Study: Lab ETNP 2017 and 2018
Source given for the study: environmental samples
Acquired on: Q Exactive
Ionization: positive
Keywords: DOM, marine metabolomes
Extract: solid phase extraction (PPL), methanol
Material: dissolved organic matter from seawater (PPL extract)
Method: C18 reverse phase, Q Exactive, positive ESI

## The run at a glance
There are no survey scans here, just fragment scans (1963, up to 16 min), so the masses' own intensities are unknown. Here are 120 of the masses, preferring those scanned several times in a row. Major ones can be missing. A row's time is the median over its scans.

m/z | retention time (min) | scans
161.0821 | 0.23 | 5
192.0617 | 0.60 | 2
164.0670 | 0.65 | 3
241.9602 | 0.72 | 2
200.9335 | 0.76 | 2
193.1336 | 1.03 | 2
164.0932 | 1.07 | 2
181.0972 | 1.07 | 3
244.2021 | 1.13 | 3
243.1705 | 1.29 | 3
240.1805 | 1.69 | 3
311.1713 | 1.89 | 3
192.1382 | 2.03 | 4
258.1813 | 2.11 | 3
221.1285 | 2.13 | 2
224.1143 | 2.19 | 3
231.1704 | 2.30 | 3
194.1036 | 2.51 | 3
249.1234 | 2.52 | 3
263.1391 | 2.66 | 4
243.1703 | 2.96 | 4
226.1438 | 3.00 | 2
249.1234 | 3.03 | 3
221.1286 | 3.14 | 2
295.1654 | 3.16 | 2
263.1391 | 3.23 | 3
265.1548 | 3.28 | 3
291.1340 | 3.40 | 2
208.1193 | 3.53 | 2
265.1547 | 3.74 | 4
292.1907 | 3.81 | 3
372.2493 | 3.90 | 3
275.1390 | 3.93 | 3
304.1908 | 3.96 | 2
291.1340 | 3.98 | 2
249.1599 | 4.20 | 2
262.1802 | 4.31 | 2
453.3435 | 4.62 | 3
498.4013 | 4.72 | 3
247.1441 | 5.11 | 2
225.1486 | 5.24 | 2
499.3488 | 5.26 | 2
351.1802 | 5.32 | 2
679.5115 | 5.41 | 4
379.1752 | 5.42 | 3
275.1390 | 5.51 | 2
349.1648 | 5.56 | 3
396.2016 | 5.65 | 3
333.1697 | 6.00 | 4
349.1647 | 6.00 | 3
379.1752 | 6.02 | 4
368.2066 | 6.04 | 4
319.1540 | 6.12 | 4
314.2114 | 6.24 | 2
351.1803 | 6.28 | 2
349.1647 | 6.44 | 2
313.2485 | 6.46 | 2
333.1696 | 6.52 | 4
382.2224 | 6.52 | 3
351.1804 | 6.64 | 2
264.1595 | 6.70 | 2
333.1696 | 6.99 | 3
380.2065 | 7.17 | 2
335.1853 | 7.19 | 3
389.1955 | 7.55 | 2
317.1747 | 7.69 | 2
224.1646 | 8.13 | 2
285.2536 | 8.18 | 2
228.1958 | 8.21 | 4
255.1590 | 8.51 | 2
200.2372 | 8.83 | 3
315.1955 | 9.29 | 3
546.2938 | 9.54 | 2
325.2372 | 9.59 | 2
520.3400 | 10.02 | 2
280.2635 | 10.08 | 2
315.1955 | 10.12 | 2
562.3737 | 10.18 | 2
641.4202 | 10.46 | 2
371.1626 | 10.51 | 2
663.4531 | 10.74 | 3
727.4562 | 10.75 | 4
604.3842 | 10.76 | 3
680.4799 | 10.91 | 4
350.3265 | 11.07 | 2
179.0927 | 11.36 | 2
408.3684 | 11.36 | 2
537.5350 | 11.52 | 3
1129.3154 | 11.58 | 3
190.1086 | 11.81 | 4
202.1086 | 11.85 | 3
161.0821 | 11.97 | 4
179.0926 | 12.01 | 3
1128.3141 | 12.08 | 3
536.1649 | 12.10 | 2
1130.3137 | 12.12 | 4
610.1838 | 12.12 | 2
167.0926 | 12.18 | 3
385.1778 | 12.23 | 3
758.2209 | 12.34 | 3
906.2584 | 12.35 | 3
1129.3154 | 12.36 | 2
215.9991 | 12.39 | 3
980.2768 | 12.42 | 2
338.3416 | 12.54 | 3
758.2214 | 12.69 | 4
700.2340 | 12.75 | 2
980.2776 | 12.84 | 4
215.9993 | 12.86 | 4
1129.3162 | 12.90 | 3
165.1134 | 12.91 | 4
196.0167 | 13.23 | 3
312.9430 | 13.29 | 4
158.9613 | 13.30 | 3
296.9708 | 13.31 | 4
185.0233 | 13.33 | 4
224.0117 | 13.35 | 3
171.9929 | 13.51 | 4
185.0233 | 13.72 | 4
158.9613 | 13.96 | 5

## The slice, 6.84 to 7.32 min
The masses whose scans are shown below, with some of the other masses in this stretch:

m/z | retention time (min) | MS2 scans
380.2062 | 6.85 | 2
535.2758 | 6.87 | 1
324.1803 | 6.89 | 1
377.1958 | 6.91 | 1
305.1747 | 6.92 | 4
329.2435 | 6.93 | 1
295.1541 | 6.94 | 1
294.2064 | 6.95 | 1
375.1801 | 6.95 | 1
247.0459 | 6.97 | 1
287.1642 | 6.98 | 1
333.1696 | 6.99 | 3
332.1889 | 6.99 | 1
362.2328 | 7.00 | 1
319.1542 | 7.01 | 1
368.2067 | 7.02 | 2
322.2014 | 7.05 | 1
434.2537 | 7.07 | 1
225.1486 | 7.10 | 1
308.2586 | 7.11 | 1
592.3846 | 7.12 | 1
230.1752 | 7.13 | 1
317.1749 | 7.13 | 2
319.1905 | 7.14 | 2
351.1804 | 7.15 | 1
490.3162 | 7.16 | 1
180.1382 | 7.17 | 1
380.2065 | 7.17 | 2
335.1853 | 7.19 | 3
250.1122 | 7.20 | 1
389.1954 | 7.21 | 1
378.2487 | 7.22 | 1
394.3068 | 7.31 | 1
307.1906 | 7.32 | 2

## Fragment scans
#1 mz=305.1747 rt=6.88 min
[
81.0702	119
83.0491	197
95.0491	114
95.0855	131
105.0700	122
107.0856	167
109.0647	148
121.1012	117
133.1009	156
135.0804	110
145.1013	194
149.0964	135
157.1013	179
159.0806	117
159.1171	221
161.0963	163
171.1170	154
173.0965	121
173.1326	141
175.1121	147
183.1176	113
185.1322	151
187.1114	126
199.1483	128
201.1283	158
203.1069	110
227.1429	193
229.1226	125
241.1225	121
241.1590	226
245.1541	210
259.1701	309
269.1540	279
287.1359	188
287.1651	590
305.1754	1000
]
The ion is C18H25O4+.
Annotated peaks:
- 81.0702 = C6H9+
- 83.0491 = C5H7O+
- 95.0491 = C6H7O+
- 95.0855 = C7H11+
- 105.0700 = C8H9+
- 107.0856 = C8H11+ (C10H14O4 lost)
- 109.0647 = C7H9O+ (C11H16O3 lost)
- 121.1012 = C9H13+ (C9H12O4 lost)
- 133.1009 = C10H13+ (C8H12O4 lost)
- 135.0804 = C9H11O+ (C9H14O3 lost)
- 145.1013 = C11H13+ (C7H12O4 lost)
- 149.0964 = C10H13O+ (C8H12O3 lost)
- 157.1013 = C12H13+ (C6H12O4 lost)
- 159.0806 = C11H11O+ (C7H14O3 lost)
- 159.1171 = C12H15+ (C6H10O4 lost)
- 161.0963 = C11H13O+ (C7H12O3 lost)
- 171.1170 = C13H15+ (C5H10O4 lost)
- 173.0965 = C12H13O+ (C6H12O3 lost)
- 173.1326 = C13H17+ (C5H8O4 lost)
- 175.1121 = C12H15O+ (C6H10O3 lost)
- 183.1176 = C14H15+ (C4H10O4 lost)
- 185.1322 = C14H17+ (C4H8O4 lost)
- 187.1114 = C13H15O+ (C5H10O3 lost)
- 199.1483 = C15H19+ (C3H6O4 lost)
- 201.1283 = C14H17O+ (C4H8O3 lost)
- 203.1069 = C13H15O2+ (C5H10O2 lost)
- 227.1429 = C16H19O+ (C2H6O3 lost)
- 229.1226 = C15H17O2+ (C3H8O2 lost)
- 241.1225 = C16H17O2+
- 241.1590 = C17H21O+ (CH2O2 + H2O lost)
- 245.1541 = C16H21O2+ (C2H4O2 lost)
- 259.1701 = C17H23O2+ (CH2O2 lost)
- 269.1540 = C18H21O2+ (2 H2O lost)
- 287.1651 = C18H23O3+ (H2O lost)
- 305.1754 = precursor

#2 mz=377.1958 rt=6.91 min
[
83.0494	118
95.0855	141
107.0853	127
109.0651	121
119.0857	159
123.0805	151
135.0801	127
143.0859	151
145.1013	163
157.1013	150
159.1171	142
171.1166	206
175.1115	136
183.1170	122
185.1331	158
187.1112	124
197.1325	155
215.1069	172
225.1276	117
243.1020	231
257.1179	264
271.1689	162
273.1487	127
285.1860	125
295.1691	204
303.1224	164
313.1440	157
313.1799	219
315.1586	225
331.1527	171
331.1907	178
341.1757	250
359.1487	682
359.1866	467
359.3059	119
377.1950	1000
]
Ion C21H29O6+, likely [M+H]+ of C21H28O6; structure open.
Annotated peaks:
- 83.0494 = C5H7O+
- 95.0855 = C7H11+
- 107.0853 = C8H11+
- 109.0651 = C7H9O+
- 119.0857 = C9H11+
- 123.0805 = C8H11O+
- 135.0801 = C9H11O+
- 143.0859 = C11H11+
- 145.1013 = C11H13+
- 157.1013 = C12H13+
- 159.1171 = C12H15+
- 171.1166 = C13H15+
- 175.1115 = C12H15O+
- 183.1170 = C14H15+ (C7H14O6 lost)
- 185.1331 = C14H17+ (C7H12O6 lost)
- 187.1112 = C13H15O+ (C8H14O5 lost)
- 197.1325 = C15H17+ (C6H12O6 lost)
- 215.1069 = C14H15O2+ (C7H14O4 lost)
- 225.1276 = C16H17O+ (C5H12O5 lost)
- 243.1020 = C15H15O3+ (C6H14O3 lost)
- 257.1179 = C16H17O3+ (C5H12O3 lost)
- 271.1689 = C18H23O2+ (C3H6O4 lost)
- 273.1487 = C17H21O3+ (C4H8O3 lost)
- 285.1860 = C19H25O2+ (C2H4O4 lost)
- 295.1691 = C20H23O2+
- 303.1224 = C17H19O5+ (C4H10O lost)
- 313.1440 = C19H21O4+
- 313.1799 = C20H25O3+ (CH2O2 + H2O lost)
- 315.1586 = C19H23O4+ (C2H6O2 lost)
- 331.1907 = C20H27O4+ (CH2O2 lost)
- 341.1757 = C21H25O4+ (2 H2O lost)
- 359.1866 = C21H27O5+ (H2O lost)
- 377.1950 = precursor

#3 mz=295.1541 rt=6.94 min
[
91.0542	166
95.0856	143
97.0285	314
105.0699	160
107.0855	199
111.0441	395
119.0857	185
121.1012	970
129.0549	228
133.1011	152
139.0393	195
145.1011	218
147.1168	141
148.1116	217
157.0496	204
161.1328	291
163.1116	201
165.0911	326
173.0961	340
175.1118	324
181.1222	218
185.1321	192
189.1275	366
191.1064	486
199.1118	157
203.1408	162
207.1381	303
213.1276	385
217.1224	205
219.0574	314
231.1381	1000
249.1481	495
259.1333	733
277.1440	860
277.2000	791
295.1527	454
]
Ion C16H23O5+, likely [M+H]+ of C16H22O5; structure open.
Annotated peaks:
- 91.0542 = C7H7+
- 95.0856 = C7H11+
- 97.0285 = C5H5O2+ (C11H18O3 lost)
- 105.0699 = C8H9+ (C8H14O5 lost)
- 107.0855 = C8H11+ (C8H12O5 lost)
- 111.0441 = C6H7O2+ (C10H16O3 lost)
- 119.0857 = C9H11+ (C7H12O5 lost)
- 121.1012 = C9H13+ (C7H10O5 lost)
- 129.0549 = C6H9O3+ (C10H14O2 lost)
- 133.1011 = C10H13+ (C6H10O5 lost)
- 139.0393 = C7H7O3+ (C9H16O2 lost)
- 145.1011 = C11H13+ (C5H10O5 lost)
- 147.1168 = C11H15+ (C5H8O5 lost)
- 157.0496 = C7H9O4+ (C9H14O lost)
- 161.1328 = C12H17+ (C4H6O5 lost)
- 163.1116 = C11H15O+ (C5H8O4 lost)
- 165.0911 = C10H13O2+ (C6H10O3 lost)
- 173.0961 = C12H13O+ (C4H10O4 lost)
- 175.1118 = C12H15O+ (C4H8O4 lost)
- 181.1222 = C11H17O2+ (C5H6O3 lost)
- 185.1321 = C14H17+ (C2H6O5 lost)
- 189.1275 = C13H17O+ (C3H6O4 lost)
- 191.1064 = C12H15O2+ (C4H8O3 lost)
- 199.1118 = C14H15O+
- 207.1381 = C13H19O2+ (C3H4O3 lost)
- 213.1276 = C15H17O+
- 217.1224 = C14H17O2+ (C2H6O3 lost)
- 231.1381 = C15H19O2+ (CH2O2 + H2O lost)
- 249.1481 = C15H21O3+ (CH2O2 lost)
- 259.1333 = C16H19O3+ (2 H2O lost)
- 277.1440 = C16H21O4+ (H2O lost)
- 295.1527 = precursor

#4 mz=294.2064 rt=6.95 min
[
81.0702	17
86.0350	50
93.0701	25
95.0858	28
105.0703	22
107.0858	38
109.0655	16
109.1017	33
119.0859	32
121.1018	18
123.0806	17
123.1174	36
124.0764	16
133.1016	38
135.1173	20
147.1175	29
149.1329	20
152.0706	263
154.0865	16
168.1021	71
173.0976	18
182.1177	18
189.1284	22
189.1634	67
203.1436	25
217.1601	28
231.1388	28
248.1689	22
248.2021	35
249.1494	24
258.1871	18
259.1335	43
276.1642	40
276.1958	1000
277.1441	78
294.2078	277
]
The ion is C17H28NO3+.
Annotated peaks:
- 152.0706 = C8H10NO2+ (C9H18O lost)
- 168.1021 = C9H14NO2+ (C8H14O lost)
- 189.1634 = C14H21+ (C3H7NO3 lost)
- 276.1958 = C17H26NO2+ (H2O lost)
- 294.2078 = precursor

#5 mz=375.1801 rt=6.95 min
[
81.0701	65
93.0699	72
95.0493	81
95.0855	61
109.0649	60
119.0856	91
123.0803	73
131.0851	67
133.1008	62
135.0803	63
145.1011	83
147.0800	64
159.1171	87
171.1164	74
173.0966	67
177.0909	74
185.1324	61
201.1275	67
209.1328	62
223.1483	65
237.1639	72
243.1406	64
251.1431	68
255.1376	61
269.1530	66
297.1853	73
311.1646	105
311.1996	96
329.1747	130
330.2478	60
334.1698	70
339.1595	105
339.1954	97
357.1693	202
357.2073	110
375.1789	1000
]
Ion C21H27O6+, likely [M+H]+ of C21H26O6; structure open.
Annotated peaks:
- 81.0701 = C6H9+
- 93.0699 = C7H9+
- 95.0493 = C6H7O+
- 95.0855 = C7H11+
- 109.0649 = C7H9O+
- 119.0856 = C9H11+
- 123.0803 = C8H11O+
- 131.0851 = C10H11+
- 133.1008 = C10H13+
- 135.0803 = C9H11O+
- 145.1011 = C11H13+
- 147.0800 = C10H11O+
- 159.1171 = C12H15+
- 171.1164 = C13H15+
- 173.0966 = C12H13O+
- 177.0909 = C11H13O2+ (C10H14O4 lost)
- 185.1324 = C14H17+ (C7H10O6 lost)
- 201.1275 = C14H17O+ (C7H10O5 lost)
- 209.1328 = C16H17+ (C5H10O6 lost)
- 223.1483 = C17H19+ (C4H8O6 lost)
- 237.1639 = C18H21+ (C3H6O6 lost)
- 251.1431 = C18H19O+ (C3H8O5 lost)
- 255.1376 = C17H19O2+ (C4H8O4 lost)
- 269.1530 = C18H21O2+ (C3H6O4 lost)
- 297.1853 = C20H25O2+ (CH2O4 lost)
- 311.1646 = C20H23O3+ (CH2O2 + H2O lost)
- 329.1747 = C20H25O4+ (CH2O2 lost)
- 339.1595 = C21H23O4+ (2 H2O lost)
- 357.1693 = C21H25O5+ (H2O lost)
- 375.1789 = precursor
Ranked candidates for C21H26O6 [M+H]+:
- C=C1C=C(C)C2CC3OC(=O)CC4C(=C)C(O)C5(O)OCC34C5C2(C)C1O 0.05
- CC12OCC3OC(=O)C4CC=C5CC(O)CCC5(C)C4CC=C(C(=O)O1)C32 0.03
- CC(C)C12OC1C1OC13C1(C)CCC4=C(COC4=O)C1CC1OC13C2(C)O 0.03
- 2-Desmethylquassin, COC1=C(C)C2CC(=O)OC3CC4C(C)C=C(O)C(=O)C4(C)C(C1=O)C32C 0.03
- other 0.86

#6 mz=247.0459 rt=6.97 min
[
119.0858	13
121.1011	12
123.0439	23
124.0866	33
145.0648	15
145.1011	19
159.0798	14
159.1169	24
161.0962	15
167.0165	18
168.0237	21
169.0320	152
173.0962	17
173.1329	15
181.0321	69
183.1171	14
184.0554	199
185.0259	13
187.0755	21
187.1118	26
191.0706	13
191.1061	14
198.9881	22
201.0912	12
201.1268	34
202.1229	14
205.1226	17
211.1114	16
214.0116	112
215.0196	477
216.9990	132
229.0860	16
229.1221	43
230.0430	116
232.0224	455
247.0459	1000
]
Ion C10H15O3S2+, likely [M+H]+ of C10H14O3S2; structure open.
Annotated peaks:
- 123.0439 = C7H7O2+ (C3H8OS2 lost)
- 169.0320 = C8H9O2S+ (C2H6OS lost)
- 181.0321 = C9H9O2S+
- 184.0554 = C9H12O2S+•
- 198.9881 = C8H7O2S2+
- 214.0116 = C9H10O2S2+•
- 215.0196 = C9H11O2S2+ (CH4O lost)
- 216.9990 = C8H9O3S2+ (C2H6 lost)
- 230.0430 = C10H14O2S2+•
- 232.0224 = C9H12O3S2+•
- 247.0459 = precursor
Ranked candidates for C10H14O3S2 [M+H]+:
- COc1cc([S+](C)[O-])c(OC)cc1SC (in silico) 0.16
- other 0.84

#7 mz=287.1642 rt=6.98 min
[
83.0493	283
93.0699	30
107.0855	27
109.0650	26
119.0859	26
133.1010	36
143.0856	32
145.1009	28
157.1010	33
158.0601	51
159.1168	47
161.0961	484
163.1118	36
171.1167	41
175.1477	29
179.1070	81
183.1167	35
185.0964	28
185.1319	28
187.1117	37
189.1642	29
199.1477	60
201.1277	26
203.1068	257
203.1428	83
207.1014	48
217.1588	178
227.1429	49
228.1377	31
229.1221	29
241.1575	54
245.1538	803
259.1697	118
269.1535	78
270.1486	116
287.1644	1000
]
The ion is C18H23O3+.
Annotated peaks:
- 83.0493 = C5H7O+
- 133.1010 = C10H13+ (C8H10O3 lost)
- 157.1010 = C12H13+ (C6H10O3 lost)
- 159.1168 = C12H15+ (C6H8O3 lost)
- 161.0961 = C11H13O+ (C7H10O2 lost)
- 163.1118 = C11H15O+ (C7H8O2 lost)
- 171.1167 = C13H15+ (C5H8O3 lost)
- 179.1070 = C11H15O2+ (C7H8O lost)
- 183.1167 = C14H15+ (C4H8O3 lost)
- 187.1117 = C13H15O+ (C5H8O2 lost)
- 199.1477 = C15H19+ (C3H4O3 lost)
- 203.1068 = C13H15O2+ (C5H8O lost)
- 203.1428 = C14H19O+ (C4H4O2 lost)
- 207.1014 = C12H15O3+ (C6H8 lost)
- 217.1588 = C15H21O+ (C3H2O2 lost)
- 227.1429 = C16H19O+ (C2H4O2 lost)
- 245.1538 = C16H21O2+ (C2H2O lost)
- 259.1697 = C17H23O2+ (CO lost)
- 269.1535 = C18H21O2+ (H2O lost)
- 287.1644 = precursor

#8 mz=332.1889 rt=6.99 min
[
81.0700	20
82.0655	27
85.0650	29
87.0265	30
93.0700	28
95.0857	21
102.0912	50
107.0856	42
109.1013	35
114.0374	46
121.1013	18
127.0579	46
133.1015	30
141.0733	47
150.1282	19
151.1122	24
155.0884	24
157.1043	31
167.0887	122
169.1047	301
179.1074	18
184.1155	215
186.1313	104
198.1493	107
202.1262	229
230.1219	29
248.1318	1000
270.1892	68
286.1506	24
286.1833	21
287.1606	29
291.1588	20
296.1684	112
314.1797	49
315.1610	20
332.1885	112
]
Ion C16H30NO4S+, likely [M+H]+ of C16H29NO4S; structure open.
Annotated peaks:
- 102.0912 = C5H12NO+
- 107.0856 = C8H11+
- 114.0374 = C5H8NS+
- 127.0579 = C7H11S+
- 141.0733 = C8H13S+ (C8H17NO4 lost)
- 167.0887 = C10H15S+ (C6H15NO4 lost)
- 169.1047 = C10H17S+ (C6H13NO4 lost)
- 184.1155 = C10H18NS+ (C6H12O4 lost)
- 186.1313 = C10H20NS+ (C6H10O4 lost)
- 198.1493 = C11H20NO2+ (C5H10O2S lost)
- 202.1262 = C10H20NOS+ (C6H10O3 lost)
- 248.1318 = C11H22NO3S+ (C5H8O lost)
- 270.1892 = C15H28NOS+ (CH2O3 lost)
- 296.1684 = C16H26NO2S+ (2 H2O lost)
- 332.1885 = precursor

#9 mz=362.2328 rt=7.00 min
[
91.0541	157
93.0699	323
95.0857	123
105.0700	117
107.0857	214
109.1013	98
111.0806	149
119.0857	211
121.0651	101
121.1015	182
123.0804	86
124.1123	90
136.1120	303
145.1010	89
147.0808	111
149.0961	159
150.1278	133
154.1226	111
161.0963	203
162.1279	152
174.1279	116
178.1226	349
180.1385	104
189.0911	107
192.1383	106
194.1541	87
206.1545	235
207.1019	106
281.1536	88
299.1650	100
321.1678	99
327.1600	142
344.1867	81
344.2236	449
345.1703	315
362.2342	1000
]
Ion C21H32NO4+, likely [M+H]+ of C21H31NO4; structure open.
Annotated peaks:
- 91.0541 = C7H7+
- 93.0699 = C7H9+
- 95.0857 = C7H11+
- 105.0700 = C8H9+
- 107.0857 = C8H11+
- 109.1013 = C8H13+
- 111.0806 = C7H11O+
- 119.0857 = C9H11+
- 121.0651 = C8H9O+
- 121.1015 = C9H13+
- 123.0804 = C8H11O+
- 124.1123 = C8H14N+
- 136.1120 = C9H14N+
- 145.1010 = C11H13+
- 147.0808 = C10H11O+
- 149.0961 = C10H13O+
- 150.1278 = C10H16N+
- 154.1226 = C9H16NO+
- 161.0963 = C11H13O+
- 162.1279 = C11H16N+
- 174.1279 = C12H16N+ (C9H16O4 lost)
- 178.1226 = C11H16NO+ (C10H16O3 lost)
- 180.1385 = C11H18NO+ (C10H14O3 lost)
- 189.0911 = C12H13O2+ (C9H19NO2 lost)
- 192.1383 = C12H18NO+ (C9H14O3 lost)
- 194.1541 = C12H20NO+ (C9H12O3 lost)
- 206.1545 = C13H20NO+ (C8H12O3 lost)
- 207.1019 = C12H15O3+ (C9H17NO lost)
- 281.1536 = C19H21O2+
- 299.1650 = C19H23O3+
- 362.2342 = precursor

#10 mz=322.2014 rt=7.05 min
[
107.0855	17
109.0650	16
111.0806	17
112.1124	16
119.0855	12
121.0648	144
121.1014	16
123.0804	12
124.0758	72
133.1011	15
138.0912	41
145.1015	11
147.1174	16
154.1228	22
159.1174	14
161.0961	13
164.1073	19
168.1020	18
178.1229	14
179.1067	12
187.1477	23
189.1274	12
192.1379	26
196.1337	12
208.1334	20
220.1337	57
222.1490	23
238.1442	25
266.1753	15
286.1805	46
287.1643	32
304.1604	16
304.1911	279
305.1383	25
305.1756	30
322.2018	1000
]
The ion is C18H28NO4+.
Annotated peaks:
- 107.0855 = C8H11+
- 109.0650 = C7H9O+
- 111.0806 = C7H11O+
- 112.1124 = C7H14N+
- 119.0855 = C9H11+
- 121.0648 = C8H9O+
- 121.1014 = C9H13+
- 123.0804 = C8H11O+ (C10H17NO3 lost)
- 124.0758 = C7H10NO+ (C11H18O3 lost)
- 133.1011 = C10H13+ (C8H15NO4 lost)
- 138.0912 = C8H12NO+ (C10H16O3 lost)
- 145.1015 = C11H13+ (C7H15NO4 lost)
- 147.1174 = C11H15+ (C7H13NO4 lost)
- 154.1228 = C9H16NO+ (C9H12O3 lost)
- 159.1174 = C12H15+ (C6H13NO4 lost)
- 161.0961 = C11H13O+ (C7H15NO3 lost)
- 164.1073 = C10H14NO+ (C8H14O3 lost)
- 168.1020 = C9H14NO2+ (C9H14O2 lost)
- 178.1229 = C11H16NO+ (C7H12O3 lost)
- 179.1067 = C11H15O2+ (C7H13NO2 lost)
- 187.1477 = C14H19+ (C4H9NO4 lost)
- 189.1274 = C13H17O+ (C5H11NO3 lost)
- 192.1379 = C12H18NO+ (C6H10O3 lost)
- 196.1337 = C11H18NO2+ (C7H10O2 lost)
- 208.1334 = C12H18NO2+ (C6H10O2 lost)
- 220.1337 = C13H18NO2+ (C5H10O2 lost)
- 222.1490 = C13H20NO2+ (C5H8O2 lost)
- 238.1442 = C13H20NO3+ (C5H8O lost)
- 266.1753 = C15H24NO3+ (C3H4O lost)
- 286.1805 = C18H24NO2+ (2 H2O lost)
- 287.1643 = C18H23O3+ (H2O + NH3 lost)
- 304.1911 = C18H26NO3+ (H2O lost)
- 305.1756 = C18H25O4+ (NH3 lost)
- 322.2018 = precursor

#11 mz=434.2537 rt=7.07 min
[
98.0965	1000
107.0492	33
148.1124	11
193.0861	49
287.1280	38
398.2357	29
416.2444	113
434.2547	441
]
Ion C24H36NO6+, likely [M+H]+ of C24H35NO6; structure open.
Annotated peaks:
- 98.0965 = C6H12N+
- 193.0861 = C11H13O3+
- 416.2444 = C24H34NO5+ (H2O lost)
- 434.2547 = precursor
Ranked candidates for C24H35NO6 [M+H]+:
- CC1=CC2OC(=O)C(CN3CCCCC3)C2C(OC(=O)C(C)C)CC(C)(O)C=CC1=O 0.11
- other 0.89

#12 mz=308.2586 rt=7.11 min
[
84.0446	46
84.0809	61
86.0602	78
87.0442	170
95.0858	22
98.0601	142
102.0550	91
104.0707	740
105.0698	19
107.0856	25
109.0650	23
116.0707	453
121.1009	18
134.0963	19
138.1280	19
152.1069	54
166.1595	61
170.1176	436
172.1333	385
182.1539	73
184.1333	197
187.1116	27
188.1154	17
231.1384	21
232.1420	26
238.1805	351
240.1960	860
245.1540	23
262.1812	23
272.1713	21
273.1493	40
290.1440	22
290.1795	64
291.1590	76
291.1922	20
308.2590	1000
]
The ion is C19H34NO2+.
Annotated peaks:
- 84.0446 = C4H6NO+
- 84.0809 = C5H10N+
- 86.0602 = C4H8NO+
- 87.0442 = C4H7O2+
- 98.0601 = C5H8NO+
- 102.0550 = C4H8NO2+
- 104.0707 = C4H10NO2+
- 116.0707 = C5H10NO2+ (C14H24 lost)
- 152.1069 = C9H14NO+ (C10H20O lost)
- 166.1595 = C11H20N+ (C8H14O2 lost)
- 170.1176 = C9H16NO2+ (C10H18 lost)
- 172.1333 = C9H18NO2+ (C10H16 lost)
- 182.1539 = C11H20NO+ (C8H14O lost)
- 184.1333 = C10H18NO2+ (C9H16 lost)
- 238.1805 = C14H24NO2+ (C5H10 lost)
- 240.1960 = C14H26NO2+ (C5H8 lost)
- 308.2590 = precursor

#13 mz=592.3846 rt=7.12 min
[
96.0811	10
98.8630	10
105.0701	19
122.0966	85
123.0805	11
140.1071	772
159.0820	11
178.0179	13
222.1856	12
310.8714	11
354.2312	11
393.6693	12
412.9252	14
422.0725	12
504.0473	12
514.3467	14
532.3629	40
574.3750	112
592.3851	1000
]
The ion is C33H54NO8+.
Annotated peaks:
- 122.0966 = C8H12N+
- 140.1071 = C8H14NO+
- 532.3629 = C31H50NO6+ (C2H4O2 lost)
- 574.3750 = C33H52NO7+ (H2O lost)
- 592.3851 = precursor

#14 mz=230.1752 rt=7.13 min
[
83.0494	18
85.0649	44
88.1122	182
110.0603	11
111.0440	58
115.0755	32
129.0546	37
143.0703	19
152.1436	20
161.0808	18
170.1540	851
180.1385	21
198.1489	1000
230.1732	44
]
Ion C12H24NO3+, likely [M+H]+ of C12H23NO3; structure open. Likely class: Fatty Acyls.
Annotated peaks:
- 85.0649 = C5H9O+ (C7H15NO2 lost)
- 88.1122 = C5H14N+ (C7H10O3 lost)
- 111.0440 = C6H7O2+
- 170.1540 = C10H20NO+ (C2H4O2 lost)
- 198.1489 = C11H20NO2+ (CH4O lost)
- 230.1732 = precursor

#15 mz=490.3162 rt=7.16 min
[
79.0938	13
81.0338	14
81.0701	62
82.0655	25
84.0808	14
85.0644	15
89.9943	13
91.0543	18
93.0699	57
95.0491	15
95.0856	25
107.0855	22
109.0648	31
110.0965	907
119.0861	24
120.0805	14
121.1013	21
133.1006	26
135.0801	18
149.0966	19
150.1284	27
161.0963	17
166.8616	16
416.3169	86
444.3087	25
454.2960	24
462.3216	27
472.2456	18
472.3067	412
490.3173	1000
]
The ion is C28H44NO6+.
Annotated peaks:
- 81.0701 = C6H9+
- 93.0699 = C7H9+
- 110.0965 = C7H12N+
- 416.3169 = C26H42NO3+ (C2H2O3 lost)
- 472.3067 = C28H42NO5+ (H2O lost)
- 490.3173 = precursor

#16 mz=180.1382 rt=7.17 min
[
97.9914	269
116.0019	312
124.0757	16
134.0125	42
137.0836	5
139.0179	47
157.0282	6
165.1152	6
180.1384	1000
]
The ion is C11H18NO+. This ion alone may not settle the call.

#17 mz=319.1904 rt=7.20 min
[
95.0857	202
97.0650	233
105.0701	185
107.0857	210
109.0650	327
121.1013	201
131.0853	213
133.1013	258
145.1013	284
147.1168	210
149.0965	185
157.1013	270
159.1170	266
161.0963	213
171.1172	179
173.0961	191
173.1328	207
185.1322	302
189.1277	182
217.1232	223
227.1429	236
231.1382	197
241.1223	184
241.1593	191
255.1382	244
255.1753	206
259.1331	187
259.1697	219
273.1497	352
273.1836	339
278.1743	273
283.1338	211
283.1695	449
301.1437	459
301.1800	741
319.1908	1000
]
The ion is C19H27O4+.
Annotated peaks:
- 95.0857 = C7H11+
- 97.0650 = C6H9O+
- 105.0701 = C8H9+
- 107.0857 = C8H11+
- 109.0650 = C7H9O+
- 121.1013 = C9H13+ (C10H14O4 lost)
- 131.0853 = C10H11+ (C9H16O4 lost)
- 133.1013 = C10H13+ (C9H14O4 lost)
- 145.1013 = C11H13+ (C8H14O4 lost)
- 147.1168 = C11H15+ (C8H12O4 lost)
- 149.0965 = C10H13O+ (C9H14O3 lost)
- 157.1013 = C12H13+ (C7H14O4 lost)
- 159.1170 = C12H15+ (C7H12O4 lost)
- 161.0963 = C11H13O+ (C8H14O3 lost)
- 171.1172 = C13H15+ (C6H12O4 lost)
- 173.0961 = C12H13O+ (C7H14O3 lost)
- 173.1328 = C13H17+ (C6H10O4 lost)
- 185.1322 = C14H17+ (C5H10O4 lost)
- 189.1277 = C13H17O+ (C6H10O3 lost)
- 217.1232 = C14H17O2+ (C5H10O2 lost)
- 227.1429 = C16H19O+ (C3H8O3 lost)
- 231.1382 = C15H19O2+ (C4H8O2 lost)
- 241.1223 = C16H17O2+
- 241.1593 = C17H21O+ (C2H6O3 lost)
- 255.1382 = C17H19O2+
- 255.1753 = C18H23O+ (CH2O2 + H2O lost)
- 259.1331 = C16H19O3+ (C3H8O lost)
- 259.1697 = C17H23O2+ (C2H4O2 lost)
- 273.1497 = C17H21O3+ (C2H6O lost)
- 283.1695 = C19H23O2+ (2 H2O lost)
- 301.1800 = C19H25O3+ (H2O lost)
- 319.1908 = precursor

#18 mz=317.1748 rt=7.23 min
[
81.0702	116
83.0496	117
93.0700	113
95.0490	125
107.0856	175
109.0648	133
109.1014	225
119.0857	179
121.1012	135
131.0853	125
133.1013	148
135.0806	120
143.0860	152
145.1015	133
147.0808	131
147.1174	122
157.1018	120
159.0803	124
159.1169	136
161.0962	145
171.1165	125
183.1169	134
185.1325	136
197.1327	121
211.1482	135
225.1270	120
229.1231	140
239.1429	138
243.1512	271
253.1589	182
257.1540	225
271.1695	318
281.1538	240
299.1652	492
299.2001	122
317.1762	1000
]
Ion C19H25O4+, likely [M+H]+ of C19H24O4; structure open.
Annotated peaks:
- 81.0702 = C6H9+
- 83.0496 = C5H7O+
- 93.0700 = C7H9+
- 95.0490 = C6H7O+
- 107.0856 = C8H11+
- 109.0648 = C7H9O+
- 109.1014 = C8H13+
- 119.0857 = C9H11+ (C10H14O4 lost)
- 121.1012 = C9H13+ (C10H12O4 lost)
- 131.0853 = C10H11+ (C9H14O4 lost)
- 133.1013 = C10H13+ (C9H12O4 lost)
- 135.0806 = C9H11O+ (C10H14O3 lost)
- 143.0860 = C11H11+ (C8H14O4 lost)
- 145.1015 = C11H13+ (C8H12O4 lost)
- 147.0808 = C10H11O+ (C9H14O3 lost)
- 147.1174 = C11H15+ (C8H10O4 lost)
- 157.1018 = C12H13+ (C7H12O4 lost)
- 159.0803 = C11H11O+ (C8H14O3 lost)
- 159.1169 = C12H15+ (C7H10O4 lost)
- 161.0962 = C11H13O+ (C8H12O3 lost)
- 171.1165 = C13H15+ (C6H10O4 lost)
- 183.1169 = C14H15+ (C5H10O4 lost)
- 185.1325 = C14H17+ (C5H8O4 lost)
- 197.1327 = C15H17+ (C4H8O4 lost)
- 211.1482 = C16H19+ (C3H6O4 lost)
- 225.1270 = C16H17O+ (C3H8O3 lost)
- 229.1231 = C15H17O2+ (C4H8O2 lost)
- 239.1429 = C17H19O+ (C2H6O3 lost)
- 253.1589 = C18H21O+ (CH2O2 + H2O lost)
- 257.1540 = C17H21O2+ (C2H4O2 lost)
- 271.1695 = C18H23O2+ (CH2O2 lost)
- 281.1538 = C19H21O2+ (2 H2O lost)
- 299.1652 = C19H23O3+ (H2O lost)
- 317.1762 = precursor

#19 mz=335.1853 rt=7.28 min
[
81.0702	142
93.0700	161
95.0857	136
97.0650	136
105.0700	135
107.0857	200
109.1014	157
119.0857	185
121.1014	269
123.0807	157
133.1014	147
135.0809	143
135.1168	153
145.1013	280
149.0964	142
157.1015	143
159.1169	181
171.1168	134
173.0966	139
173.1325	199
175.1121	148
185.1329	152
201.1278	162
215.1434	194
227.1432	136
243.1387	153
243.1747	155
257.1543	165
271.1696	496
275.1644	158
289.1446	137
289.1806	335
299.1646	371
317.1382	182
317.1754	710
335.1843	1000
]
The ion is C19H27O5+.
Annotated peaks:
- 81.0702 = C6H9+
- 93.0700 = C7H9+
- 95.0857 = C7H11+
- 97.0650 = C6H9O+
- 105.0700 = C8H9+
- 107.0857 = C8H11+
- 109.1014 = C8H13+
- 119.0857 = C9H11+
- 121.1014 = C9H13+
- 123.0807 = C8H11O+
- 133.1014 = C10H13+
- 135.0809 = C9H11O+
- 135.1168 = C10H15+
- 145.1013 = C11H13+ (C8H14O5 lost)
- 149.0964 = C10H13O+ (C9H14O4 lost)
- 157.1015 = C12H13+ (C7H14O5 lost)
- 159.1169 = C12H15+ (C7H12O5 lost)
- 171.1168 = C13H15+ (C6H12O5 lost)
- 173.0966 = C12H13O+ (C7H14O4 lost)
- 173.1325 = C13H17+ (C6H10O5 lost)
- 175.1121 = C12H15O+ (C7H12O4 lost)
- 185.1329 = C14H17+ (C5H10O5 lost)
- 201.1278 = C14H17O+ (C5H10O4 lost)
- 215.1434 = C15H19O+ (C4H8O4 lost)
- 227.1432 = C16H19O+ (C3H8O4 lost)
- 243.1387 = C16H19O2+ (C3H8O3 lost)
- 243.1747 = C17H23O+ (C2H4O4 lost)
- 257.1543 = C17H21O2+ (C2H6O3 lost)
- 271.1696 = C18H23O2+ (CH2O2 + H2O lost)
- 275.1644 = C17H23O3+ (C2H4O2 lost)
- 289.1446 = C17H21O4+ (C2H6O lost)
- 289.1806 = C18H25O3+ (CH2O2 lost)
- 299.1646 = C19H23O3+ (2 H2O lost)
- 317.1754 = C19H25O4+ (H2O lost)
- 335.1843 = precursor

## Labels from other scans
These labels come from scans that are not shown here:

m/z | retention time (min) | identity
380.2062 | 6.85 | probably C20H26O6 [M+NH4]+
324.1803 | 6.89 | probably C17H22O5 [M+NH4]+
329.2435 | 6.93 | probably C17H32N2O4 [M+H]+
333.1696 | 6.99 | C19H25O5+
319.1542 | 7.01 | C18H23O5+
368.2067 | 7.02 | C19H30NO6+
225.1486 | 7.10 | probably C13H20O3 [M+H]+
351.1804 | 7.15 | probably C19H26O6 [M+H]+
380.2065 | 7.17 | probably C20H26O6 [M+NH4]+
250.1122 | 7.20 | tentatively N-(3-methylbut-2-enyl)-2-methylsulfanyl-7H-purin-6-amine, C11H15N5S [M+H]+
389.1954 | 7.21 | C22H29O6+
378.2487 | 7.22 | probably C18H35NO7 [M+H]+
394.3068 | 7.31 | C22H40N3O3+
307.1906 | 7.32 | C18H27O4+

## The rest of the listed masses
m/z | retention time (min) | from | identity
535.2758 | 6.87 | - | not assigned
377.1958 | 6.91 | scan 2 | probably C21H28O6 [M+H]+
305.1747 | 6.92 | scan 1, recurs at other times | C18H25O4+ (perhaps background, or a peak's tail)
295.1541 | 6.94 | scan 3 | probably C16H22O5 [M+H]+
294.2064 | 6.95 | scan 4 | C17H28NO3+
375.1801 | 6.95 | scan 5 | probably C21H26O6 [M+H]+
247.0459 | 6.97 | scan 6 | probably C10H14O3S2 [M+H]+
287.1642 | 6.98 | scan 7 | C18H23O3+
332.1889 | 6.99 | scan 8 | probably C16H29NO4S [M+H]+
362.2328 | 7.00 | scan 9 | probably C21H31NO4 [M+H]+
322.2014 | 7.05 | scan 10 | C18H28NO4+
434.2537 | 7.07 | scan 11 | probably C24H35NO6 [M+H]+
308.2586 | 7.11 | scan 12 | C19H34NO2+
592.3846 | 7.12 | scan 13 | C33H54NO8+
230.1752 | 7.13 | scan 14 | probably C12H23NO3 [M+H]+
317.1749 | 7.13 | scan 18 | probably C19H24O4 [M+H]+
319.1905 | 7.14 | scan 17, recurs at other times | C19H27O4+ (perhaps background, or a peak's tail)
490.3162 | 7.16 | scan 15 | C28H44NO6+
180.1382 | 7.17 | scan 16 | probably C11H18NO+
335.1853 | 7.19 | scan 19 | C19H27O5+